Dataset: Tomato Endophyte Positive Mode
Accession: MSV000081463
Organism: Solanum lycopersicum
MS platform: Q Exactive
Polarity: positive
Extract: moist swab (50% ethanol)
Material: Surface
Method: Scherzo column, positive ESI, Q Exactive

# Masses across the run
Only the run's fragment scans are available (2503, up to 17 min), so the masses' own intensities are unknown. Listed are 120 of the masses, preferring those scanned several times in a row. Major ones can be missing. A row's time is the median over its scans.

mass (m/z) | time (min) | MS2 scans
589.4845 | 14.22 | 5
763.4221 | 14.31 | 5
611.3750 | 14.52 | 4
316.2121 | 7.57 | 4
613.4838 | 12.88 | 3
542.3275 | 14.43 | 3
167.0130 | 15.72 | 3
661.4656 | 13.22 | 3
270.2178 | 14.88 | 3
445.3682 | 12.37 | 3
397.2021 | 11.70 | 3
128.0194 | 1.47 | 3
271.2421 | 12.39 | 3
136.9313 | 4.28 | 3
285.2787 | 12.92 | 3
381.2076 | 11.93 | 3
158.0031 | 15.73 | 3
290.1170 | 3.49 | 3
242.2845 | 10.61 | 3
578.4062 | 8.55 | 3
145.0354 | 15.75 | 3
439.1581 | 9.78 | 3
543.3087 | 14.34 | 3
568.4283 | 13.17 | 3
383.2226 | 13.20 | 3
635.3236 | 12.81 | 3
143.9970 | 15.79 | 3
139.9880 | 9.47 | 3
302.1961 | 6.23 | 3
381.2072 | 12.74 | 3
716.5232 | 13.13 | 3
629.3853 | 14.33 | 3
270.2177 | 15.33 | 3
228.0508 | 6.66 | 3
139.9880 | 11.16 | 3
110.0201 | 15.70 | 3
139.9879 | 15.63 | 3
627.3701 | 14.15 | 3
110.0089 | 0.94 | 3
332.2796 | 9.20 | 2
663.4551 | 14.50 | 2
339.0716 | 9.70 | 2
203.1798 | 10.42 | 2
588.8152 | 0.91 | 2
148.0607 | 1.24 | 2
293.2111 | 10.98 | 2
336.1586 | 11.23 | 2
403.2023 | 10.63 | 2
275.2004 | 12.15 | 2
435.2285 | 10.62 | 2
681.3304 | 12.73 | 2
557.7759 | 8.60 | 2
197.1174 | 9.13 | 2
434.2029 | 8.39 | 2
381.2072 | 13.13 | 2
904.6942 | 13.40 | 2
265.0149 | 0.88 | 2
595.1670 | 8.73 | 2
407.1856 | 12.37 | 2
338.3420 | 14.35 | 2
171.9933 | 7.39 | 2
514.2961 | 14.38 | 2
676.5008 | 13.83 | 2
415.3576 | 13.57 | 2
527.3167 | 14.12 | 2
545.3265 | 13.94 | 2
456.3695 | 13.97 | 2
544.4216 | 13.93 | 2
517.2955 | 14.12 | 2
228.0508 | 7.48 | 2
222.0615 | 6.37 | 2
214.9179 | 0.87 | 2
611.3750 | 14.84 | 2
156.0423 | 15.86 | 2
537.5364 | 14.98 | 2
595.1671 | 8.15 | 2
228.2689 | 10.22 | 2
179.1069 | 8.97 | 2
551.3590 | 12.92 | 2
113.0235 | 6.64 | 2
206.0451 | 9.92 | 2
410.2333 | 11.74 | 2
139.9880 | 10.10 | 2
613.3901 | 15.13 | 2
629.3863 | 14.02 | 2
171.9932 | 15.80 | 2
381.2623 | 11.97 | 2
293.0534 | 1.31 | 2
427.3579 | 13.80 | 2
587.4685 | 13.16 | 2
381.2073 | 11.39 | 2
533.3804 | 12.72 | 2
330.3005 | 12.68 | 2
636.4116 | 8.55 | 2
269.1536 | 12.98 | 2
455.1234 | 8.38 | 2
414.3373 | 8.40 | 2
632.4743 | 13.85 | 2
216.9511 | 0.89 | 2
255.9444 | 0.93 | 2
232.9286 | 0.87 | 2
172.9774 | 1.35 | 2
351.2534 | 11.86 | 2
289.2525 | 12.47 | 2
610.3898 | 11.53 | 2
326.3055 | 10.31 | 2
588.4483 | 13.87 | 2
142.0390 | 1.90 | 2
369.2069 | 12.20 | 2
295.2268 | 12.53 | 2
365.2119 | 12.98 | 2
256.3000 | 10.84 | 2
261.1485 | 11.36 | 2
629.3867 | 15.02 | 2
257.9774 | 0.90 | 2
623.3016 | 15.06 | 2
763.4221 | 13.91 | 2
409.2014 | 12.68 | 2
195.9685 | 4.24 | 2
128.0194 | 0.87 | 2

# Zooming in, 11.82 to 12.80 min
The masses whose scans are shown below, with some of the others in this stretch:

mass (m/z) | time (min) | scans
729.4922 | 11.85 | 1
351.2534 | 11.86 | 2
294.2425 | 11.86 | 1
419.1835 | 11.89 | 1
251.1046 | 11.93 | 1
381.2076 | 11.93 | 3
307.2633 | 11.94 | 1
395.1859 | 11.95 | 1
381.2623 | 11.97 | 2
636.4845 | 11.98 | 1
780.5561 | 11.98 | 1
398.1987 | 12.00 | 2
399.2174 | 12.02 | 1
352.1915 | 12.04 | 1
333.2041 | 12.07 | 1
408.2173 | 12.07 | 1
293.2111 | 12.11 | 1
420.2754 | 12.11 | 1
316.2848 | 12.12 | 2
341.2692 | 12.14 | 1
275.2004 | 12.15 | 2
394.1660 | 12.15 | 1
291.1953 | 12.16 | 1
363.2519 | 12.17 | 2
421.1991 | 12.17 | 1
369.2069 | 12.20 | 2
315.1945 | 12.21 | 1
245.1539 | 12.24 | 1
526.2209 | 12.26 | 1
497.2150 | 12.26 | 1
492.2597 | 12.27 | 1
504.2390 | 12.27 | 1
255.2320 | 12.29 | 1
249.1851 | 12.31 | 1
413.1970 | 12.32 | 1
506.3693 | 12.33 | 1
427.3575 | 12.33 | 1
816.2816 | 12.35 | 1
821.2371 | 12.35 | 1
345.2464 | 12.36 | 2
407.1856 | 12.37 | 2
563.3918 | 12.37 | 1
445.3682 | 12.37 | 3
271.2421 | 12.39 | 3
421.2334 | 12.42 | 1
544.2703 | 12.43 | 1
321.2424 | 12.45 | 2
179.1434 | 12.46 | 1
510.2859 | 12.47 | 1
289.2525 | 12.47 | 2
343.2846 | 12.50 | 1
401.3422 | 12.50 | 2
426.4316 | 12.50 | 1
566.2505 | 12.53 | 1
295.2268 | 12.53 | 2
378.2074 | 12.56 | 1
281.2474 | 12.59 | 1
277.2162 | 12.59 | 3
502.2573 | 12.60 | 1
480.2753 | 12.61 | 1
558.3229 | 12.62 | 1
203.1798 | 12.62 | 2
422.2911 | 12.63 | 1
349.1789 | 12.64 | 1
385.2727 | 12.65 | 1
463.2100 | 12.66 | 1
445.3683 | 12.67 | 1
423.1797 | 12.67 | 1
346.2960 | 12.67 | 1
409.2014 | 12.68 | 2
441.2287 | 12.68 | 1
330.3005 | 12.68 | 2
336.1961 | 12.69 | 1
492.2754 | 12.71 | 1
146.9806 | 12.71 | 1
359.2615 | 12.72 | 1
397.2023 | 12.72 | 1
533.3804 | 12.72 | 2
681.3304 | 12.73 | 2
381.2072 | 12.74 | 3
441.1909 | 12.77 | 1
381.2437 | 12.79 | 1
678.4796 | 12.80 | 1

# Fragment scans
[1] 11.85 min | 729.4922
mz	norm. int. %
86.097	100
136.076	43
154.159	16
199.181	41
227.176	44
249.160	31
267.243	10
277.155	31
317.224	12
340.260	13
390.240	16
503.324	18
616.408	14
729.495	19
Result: Ion C39H65N6O7+, likely [M+H]+ of C39H64N6O7; structure open. (p = 0.98) Class: Carboxylic acids and derivatives.

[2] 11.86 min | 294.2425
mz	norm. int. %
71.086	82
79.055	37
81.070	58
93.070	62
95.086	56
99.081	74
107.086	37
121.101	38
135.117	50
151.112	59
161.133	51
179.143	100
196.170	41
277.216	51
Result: Peaks explained: 179.143 C12H19O+, 99.081 C6H11O+, 93.070 C7H9+, 71.086 C5H11+. The ion is C18H32NO2+. (p = 0.99)

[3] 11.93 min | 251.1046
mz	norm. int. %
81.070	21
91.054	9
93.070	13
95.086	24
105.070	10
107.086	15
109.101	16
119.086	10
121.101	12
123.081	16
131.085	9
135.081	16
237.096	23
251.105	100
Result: Fragments with one fitting formula: 135.081 C9H11O+, 123.081 C8H11O+, 109.101 C8H13+, 95.086 C7H11+, 81.070 C6H9+.

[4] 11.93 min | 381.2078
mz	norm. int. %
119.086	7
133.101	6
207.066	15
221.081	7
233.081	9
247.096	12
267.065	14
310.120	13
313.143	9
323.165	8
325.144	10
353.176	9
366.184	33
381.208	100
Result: Ranked ion formulas (unconfirmed): C24H29O4+ 0.65. Assuming C24H29O4+: assigned product ions: 325.144 C20H21O4+, 267.065 C16H11O4+, 247.096 C14H15O4+, 207.066 C11H11O4+.

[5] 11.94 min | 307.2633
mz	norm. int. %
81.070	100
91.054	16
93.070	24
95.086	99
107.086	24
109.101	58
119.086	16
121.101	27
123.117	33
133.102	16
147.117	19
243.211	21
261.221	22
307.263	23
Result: Losses from the precursor: C2H6O to 261.221. Ion C20H35O2+, likely [M+H]+ of C20H34O2; structure open. (p = 0.96) Class: Fatty Acyls.

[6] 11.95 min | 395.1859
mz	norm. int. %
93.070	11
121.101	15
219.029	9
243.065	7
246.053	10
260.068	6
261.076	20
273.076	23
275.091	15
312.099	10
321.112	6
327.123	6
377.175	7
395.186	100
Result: Level 4: C24H27O5+.

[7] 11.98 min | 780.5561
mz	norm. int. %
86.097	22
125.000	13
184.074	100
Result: Fragments are those of a phosphatidylcholine. Mass fits PC 36:5, C44H78NO8P, as [M+H]+.

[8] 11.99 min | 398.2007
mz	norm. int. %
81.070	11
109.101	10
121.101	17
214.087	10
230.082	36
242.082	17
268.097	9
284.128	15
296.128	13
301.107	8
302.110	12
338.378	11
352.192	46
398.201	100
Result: Fragments with one fitting formula: 121.101 C9H13+, 109.101 C8H13+, 81.070 C6H9+.

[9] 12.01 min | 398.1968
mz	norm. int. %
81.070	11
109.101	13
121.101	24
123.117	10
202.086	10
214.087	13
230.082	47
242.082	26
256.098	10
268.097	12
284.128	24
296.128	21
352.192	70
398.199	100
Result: Tentative composition C23H28NO5+. (p = 0.69)

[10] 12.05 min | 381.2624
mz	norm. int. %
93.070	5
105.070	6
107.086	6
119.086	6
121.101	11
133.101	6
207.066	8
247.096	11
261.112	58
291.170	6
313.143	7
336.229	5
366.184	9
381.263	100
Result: Fragments with one fitting formula: 133.101 C10H13+, 121.101 C9H13+, 119.086 C9H11+, 107.086 C8H11+, 105.070 C8H9+.

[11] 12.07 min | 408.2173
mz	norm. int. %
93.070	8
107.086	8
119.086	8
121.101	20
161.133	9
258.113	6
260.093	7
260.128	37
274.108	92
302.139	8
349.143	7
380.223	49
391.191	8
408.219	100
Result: Assigned ions: 380.223 C24H30NO3+, 274.108 C15H16NO4+, 260.128 C15H18NO3+, 121.101 C9H13+. The ion is C25H30NO4+. (p = 0.93)

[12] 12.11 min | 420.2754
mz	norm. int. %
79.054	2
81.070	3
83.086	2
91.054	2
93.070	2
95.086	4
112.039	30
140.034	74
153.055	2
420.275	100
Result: The ion is C24H38NO5+. (p = 0.95)

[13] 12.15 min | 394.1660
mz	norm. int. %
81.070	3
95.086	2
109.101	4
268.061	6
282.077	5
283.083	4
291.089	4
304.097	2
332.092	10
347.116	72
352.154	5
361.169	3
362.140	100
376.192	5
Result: Losses from the precursor: CH4O to 362.140. Tentative composition C23H24NO5+. (p = 0.53)

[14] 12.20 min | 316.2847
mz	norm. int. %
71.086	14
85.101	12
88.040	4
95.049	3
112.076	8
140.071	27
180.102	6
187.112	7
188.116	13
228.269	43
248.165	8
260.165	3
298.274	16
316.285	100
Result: Ion C18H38NO3+, likely [M+H]+ of C18H37NO3; structure open. (p = 0.87).
Possible structures for C18H37NO3 [M+H]+ (probability):
  CCCCCCCCCCCCCCCNC(=O)C(O)CO (in silico) (0.19)
  not listed (0.81)

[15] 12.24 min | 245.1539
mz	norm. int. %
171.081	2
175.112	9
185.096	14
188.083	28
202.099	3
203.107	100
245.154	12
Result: The ion is C16H21O2+. (p = 1.00)

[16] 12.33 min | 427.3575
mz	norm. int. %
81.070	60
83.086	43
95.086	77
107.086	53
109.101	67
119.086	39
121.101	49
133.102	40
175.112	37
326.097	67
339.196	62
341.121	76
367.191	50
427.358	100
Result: Ion C29H47O2+, likely [M+H]+ of C29H46O2; structure open. (p = 0.82)

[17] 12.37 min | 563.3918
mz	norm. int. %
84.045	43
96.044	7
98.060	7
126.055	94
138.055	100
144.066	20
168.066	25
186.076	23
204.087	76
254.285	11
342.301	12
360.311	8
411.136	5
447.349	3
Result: Ion C28H55N2O9+, likely [M+H]+ of C28H54N2O9; structure open. (p = 0.91) Class: Organooxygen compounds.

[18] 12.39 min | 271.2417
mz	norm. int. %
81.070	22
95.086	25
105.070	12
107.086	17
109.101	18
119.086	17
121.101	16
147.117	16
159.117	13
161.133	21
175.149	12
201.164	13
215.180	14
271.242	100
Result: Fragment formulas: 161.133 C12H17+, 109.101 C8H13+, 95.086 C7H11+, 81.070 C6H9+. The ion is C20H31+. (p = 1.00)

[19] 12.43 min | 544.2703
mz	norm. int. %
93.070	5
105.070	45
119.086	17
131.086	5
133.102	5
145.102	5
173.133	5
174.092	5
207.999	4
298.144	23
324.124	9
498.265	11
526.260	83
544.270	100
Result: Losses from the precursor: H2O to 526.260, CH2O2 to 498.265. Ranked ion formulas (unconfirmed): C33H38NO6+ 0.83; C28H43NNaO6S+ 0.10. Assuming C33H38NO6+: peaks explained: 526.260 C33H36NO5+, 298.144 C18H20NO3+, 105.070 C8H9+.

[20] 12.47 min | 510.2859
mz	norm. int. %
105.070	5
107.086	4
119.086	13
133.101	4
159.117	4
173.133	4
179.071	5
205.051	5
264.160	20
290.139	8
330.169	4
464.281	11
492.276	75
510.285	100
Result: The ion is C30H40NO6+. (p = 0.99)

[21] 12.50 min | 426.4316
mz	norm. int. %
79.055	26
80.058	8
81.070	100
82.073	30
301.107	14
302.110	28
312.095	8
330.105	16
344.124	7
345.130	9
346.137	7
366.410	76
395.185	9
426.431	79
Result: Losses from the precursor: C2H4O2 to 366.410. Fragments with one fitting formula: 81.070 C6H9+, 79.055 C6H7+. Ranked ion formulas (unconfirmed): C27H56NO2+ 0.22.

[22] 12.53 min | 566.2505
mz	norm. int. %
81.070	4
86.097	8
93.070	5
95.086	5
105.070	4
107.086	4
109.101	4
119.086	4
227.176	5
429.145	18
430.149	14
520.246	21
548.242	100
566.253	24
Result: Losses from the precursor: H2O to 548.242, CH2O2 to 520.246. Fragments with one fitting formula: 95.086 C7H11+, 86.097 C5H12N+. Ranked ion formulas (unconfirmed): C30H36N3O8+ 0.71; C31H40N3O3S2+ 0.12. If right, neutral C30H35N3O8, [M+H]+.

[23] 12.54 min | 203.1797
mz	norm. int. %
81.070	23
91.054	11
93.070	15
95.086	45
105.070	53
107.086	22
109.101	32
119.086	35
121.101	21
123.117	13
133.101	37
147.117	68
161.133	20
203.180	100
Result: The ion is C15H23+. (p = 1.00)

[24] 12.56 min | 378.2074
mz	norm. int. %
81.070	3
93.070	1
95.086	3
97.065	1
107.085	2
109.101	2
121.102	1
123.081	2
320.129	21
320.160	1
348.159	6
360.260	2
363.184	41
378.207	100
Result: Ranked ion formulas (unconfirmed): C24H28NO3+ 0.55. Assuming C24H28NO3+: assigned ions: 348.159 C22H22NO3+, 320.129 C20H18NO3+, 109.101 C8H13+, 107.085 C8H11+, 95.086 C7H11+, 81.070 C6H9+.

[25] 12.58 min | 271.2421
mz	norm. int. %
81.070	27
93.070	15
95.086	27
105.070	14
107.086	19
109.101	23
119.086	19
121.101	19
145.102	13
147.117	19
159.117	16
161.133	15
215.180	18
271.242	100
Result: The ion is C20H31+. (p = 1.00)

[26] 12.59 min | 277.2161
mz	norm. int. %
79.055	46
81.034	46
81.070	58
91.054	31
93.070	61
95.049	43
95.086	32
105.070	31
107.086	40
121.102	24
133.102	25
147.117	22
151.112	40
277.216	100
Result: Fragment formulas: 93.070 C7H9+, 81.070 C6H9+. The ion is C18H29O2+. (p = 1.00)

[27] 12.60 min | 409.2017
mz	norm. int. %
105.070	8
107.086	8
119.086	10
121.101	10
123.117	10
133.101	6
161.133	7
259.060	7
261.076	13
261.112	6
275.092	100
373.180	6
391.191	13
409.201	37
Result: The ion is C25H29O5+. (p = 0.98)

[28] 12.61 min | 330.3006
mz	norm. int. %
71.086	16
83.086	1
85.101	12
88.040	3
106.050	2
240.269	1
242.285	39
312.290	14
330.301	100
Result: Assigned ions: 312.290 C19H38NO2+, 242.285 C16H36N+, 85.101 C6H13+, 71.086 C5H11+. The ion is C19H40NO3+. (p = 1.00)

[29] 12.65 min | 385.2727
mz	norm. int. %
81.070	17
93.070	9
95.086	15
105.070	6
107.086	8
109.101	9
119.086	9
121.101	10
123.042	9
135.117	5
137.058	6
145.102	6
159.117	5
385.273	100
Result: Fragments: 121.101 C9H13+, 119.086 C9H11+, 95.086 C7H11+, 81.070 C6H9+. Tentative composition C25H37O3+. (p = 0.83)

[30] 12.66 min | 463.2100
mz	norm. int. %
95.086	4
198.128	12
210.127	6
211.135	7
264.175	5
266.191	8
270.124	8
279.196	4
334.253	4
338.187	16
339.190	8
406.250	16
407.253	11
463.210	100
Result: Fragments with one fitting formula: 95.086 C7H11+.

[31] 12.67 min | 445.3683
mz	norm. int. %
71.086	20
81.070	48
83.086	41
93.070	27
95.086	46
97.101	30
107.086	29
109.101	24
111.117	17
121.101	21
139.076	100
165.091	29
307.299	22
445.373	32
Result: The ion is C29H49O3+. (p = 0.98)

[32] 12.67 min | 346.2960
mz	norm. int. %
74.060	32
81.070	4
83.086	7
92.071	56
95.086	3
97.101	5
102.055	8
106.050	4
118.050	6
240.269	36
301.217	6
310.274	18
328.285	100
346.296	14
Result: Ion C19H40NO4+, likely [M+H]+ of C19H39NO4; structure open. (p = 0.99). Class: Fatty Acyls.
Possible structures for C19H39NO4 [M+H]+ (probability):
  CCCCCCCCCCCCCCC(O)C(=O)NC(CO)CO (in silico) (0.16)
  not listed (0.84)

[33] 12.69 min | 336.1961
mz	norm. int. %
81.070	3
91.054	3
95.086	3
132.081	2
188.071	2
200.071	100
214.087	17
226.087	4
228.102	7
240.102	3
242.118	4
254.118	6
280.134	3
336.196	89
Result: The ion is C22H26NO2+. (p = 1.00)

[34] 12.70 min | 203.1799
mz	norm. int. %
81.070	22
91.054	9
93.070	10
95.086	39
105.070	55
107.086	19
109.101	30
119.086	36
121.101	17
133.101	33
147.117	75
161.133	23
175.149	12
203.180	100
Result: Assigned product ions: 147.117 C11H15+, 105.070 C8H9+. The ion is C15H23+. (p = 1.00)

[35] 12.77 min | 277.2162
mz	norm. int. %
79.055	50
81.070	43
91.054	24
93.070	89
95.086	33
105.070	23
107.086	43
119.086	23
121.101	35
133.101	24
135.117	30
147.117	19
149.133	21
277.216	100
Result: Fragment formulas: 107.086 C8H11+, 93.070 C7H9+, 81.070 C6H9+, 79.055 C6H7+. The ion is C18H29O2+. (p = 1.00)

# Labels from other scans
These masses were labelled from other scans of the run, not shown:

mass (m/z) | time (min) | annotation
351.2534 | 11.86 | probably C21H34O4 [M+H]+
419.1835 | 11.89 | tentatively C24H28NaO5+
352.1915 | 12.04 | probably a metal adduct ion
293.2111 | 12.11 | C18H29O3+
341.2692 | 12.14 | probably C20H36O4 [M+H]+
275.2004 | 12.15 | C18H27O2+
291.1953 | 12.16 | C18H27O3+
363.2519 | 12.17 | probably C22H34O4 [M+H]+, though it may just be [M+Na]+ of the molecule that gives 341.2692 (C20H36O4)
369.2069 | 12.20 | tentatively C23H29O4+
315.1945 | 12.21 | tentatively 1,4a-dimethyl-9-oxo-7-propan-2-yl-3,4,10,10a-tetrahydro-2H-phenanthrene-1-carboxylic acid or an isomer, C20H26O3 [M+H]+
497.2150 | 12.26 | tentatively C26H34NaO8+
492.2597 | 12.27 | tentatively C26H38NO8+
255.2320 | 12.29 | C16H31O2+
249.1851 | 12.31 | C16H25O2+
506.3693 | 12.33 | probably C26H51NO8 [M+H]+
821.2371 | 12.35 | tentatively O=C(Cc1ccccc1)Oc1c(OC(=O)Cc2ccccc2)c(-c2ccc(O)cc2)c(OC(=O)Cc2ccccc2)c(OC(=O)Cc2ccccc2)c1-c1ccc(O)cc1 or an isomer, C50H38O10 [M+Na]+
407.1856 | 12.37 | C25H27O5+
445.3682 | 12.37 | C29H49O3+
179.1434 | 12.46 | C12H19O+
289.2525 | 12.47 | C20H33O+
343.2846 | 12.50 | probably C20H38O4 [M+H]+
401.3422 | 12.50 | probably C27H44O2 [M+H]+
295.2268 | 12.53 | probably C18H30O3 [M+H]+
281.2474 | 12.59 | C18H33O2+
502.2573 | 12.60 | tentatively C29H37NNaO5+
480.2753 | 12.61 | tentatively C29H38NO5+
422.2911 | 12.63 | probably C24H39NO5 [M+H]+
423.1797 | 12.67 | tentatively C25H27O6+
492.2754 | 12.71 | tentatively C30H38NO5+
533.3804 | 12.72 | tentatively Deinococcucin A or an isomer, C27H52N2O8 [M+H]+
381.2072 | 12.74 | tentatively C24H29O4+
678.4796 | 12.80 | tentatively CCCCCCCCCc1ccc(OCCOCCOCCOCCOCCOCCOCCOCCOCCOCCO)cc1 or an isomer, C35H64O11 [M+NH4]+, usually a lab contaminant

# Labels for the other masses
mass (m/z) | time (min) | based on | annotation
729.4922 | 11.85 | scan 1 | probably C39H64N6O7 [M+H]+
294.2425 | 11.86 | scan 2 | C18H32NO2+
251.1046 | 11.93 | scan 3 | not assigned
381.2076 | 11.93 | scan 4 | not assigned
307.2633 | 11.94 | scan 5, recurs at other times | probably C20H34O2 [M+H]+ (perhaps background, or a peak's tail)
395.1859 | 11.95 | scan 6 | C24H27O5+
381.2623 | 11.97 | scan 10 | not assigned
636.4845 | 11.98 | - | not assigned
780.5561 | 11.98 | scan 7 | PC 36:5, C44H78NO8P [M+H]+
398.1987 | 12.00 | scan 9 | tentatively C23H28NO5+
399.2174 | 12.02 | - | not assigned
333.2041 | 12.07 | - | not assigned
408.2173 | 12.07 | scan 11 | C25H30NO4+
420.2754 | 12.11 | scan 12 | C24H38NO5+
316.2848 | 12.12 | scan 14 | probably C18H37NO3 [M+H]+
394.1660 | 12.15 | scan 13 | tentatively C23H24NO5+
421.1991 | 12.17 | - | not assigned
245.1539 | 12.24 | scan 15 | C16H21O2+
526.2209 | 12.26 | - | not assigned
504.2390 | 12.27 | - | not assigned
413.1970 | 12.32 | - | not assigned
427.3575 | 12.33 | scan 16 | probably C29H46O2 [M+H]+
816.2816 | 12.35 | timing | probably [M+NH4]+ of the molecule that gives 821.2371 (C50H38O10)
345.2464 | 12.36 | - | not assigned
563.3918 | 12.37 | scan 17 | probably C28H54N2O9 [M+H]+
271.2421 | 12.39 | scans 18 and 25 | C20H31+
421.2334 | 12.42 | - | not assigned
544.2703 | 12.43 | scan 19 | not assigned
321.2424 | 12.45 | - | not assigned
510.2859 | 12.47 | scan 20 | C30H40NO6+
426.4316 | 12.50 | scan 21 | not assigned
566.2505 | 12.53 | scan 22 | not assigned
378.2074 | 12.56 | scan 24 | not assigned
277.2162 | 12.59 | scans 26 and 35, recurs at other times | C18H29O2+ (perhaps background, or a peak's tail)
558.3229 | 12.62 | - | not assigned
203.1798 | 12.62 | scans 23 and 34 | C15H23+
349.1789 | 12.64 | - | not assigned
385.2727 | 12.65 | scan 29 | tentatively C25H37O3+
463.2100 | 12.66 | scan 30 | not assigned
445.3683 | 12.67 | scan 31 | C29H49O3+
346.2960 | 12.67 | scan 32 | probably C19H39NO4 [M+H]+
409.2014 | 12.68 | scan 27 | C25H29O5+
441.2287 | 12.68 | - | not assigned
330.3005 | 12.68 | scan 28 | C19H40NO3+
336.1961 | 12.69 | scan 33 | C22H26NO2+
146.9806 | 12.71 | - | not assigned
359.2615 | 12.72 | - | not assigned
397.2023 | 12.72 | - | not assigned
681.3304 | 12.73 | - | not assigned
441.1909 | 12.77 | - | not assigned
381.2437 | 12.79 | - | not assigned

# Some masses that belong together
- At 12.35 min, 2 masses probably come from one molecule, tentatively O=C(Cc1ccccc1)Oc1c(OC(=O)Cc2ccccc2)c(-c2ccc(O)cc2)c(OC(=O)Cc2ccccc2)c(OC(=O)Cc2ccccc2)c1-c1ccc(O)cc1 or an isomer (C50H38O10): 821.2371 [M+Na]+ and 816.2816 [M+NH4]+.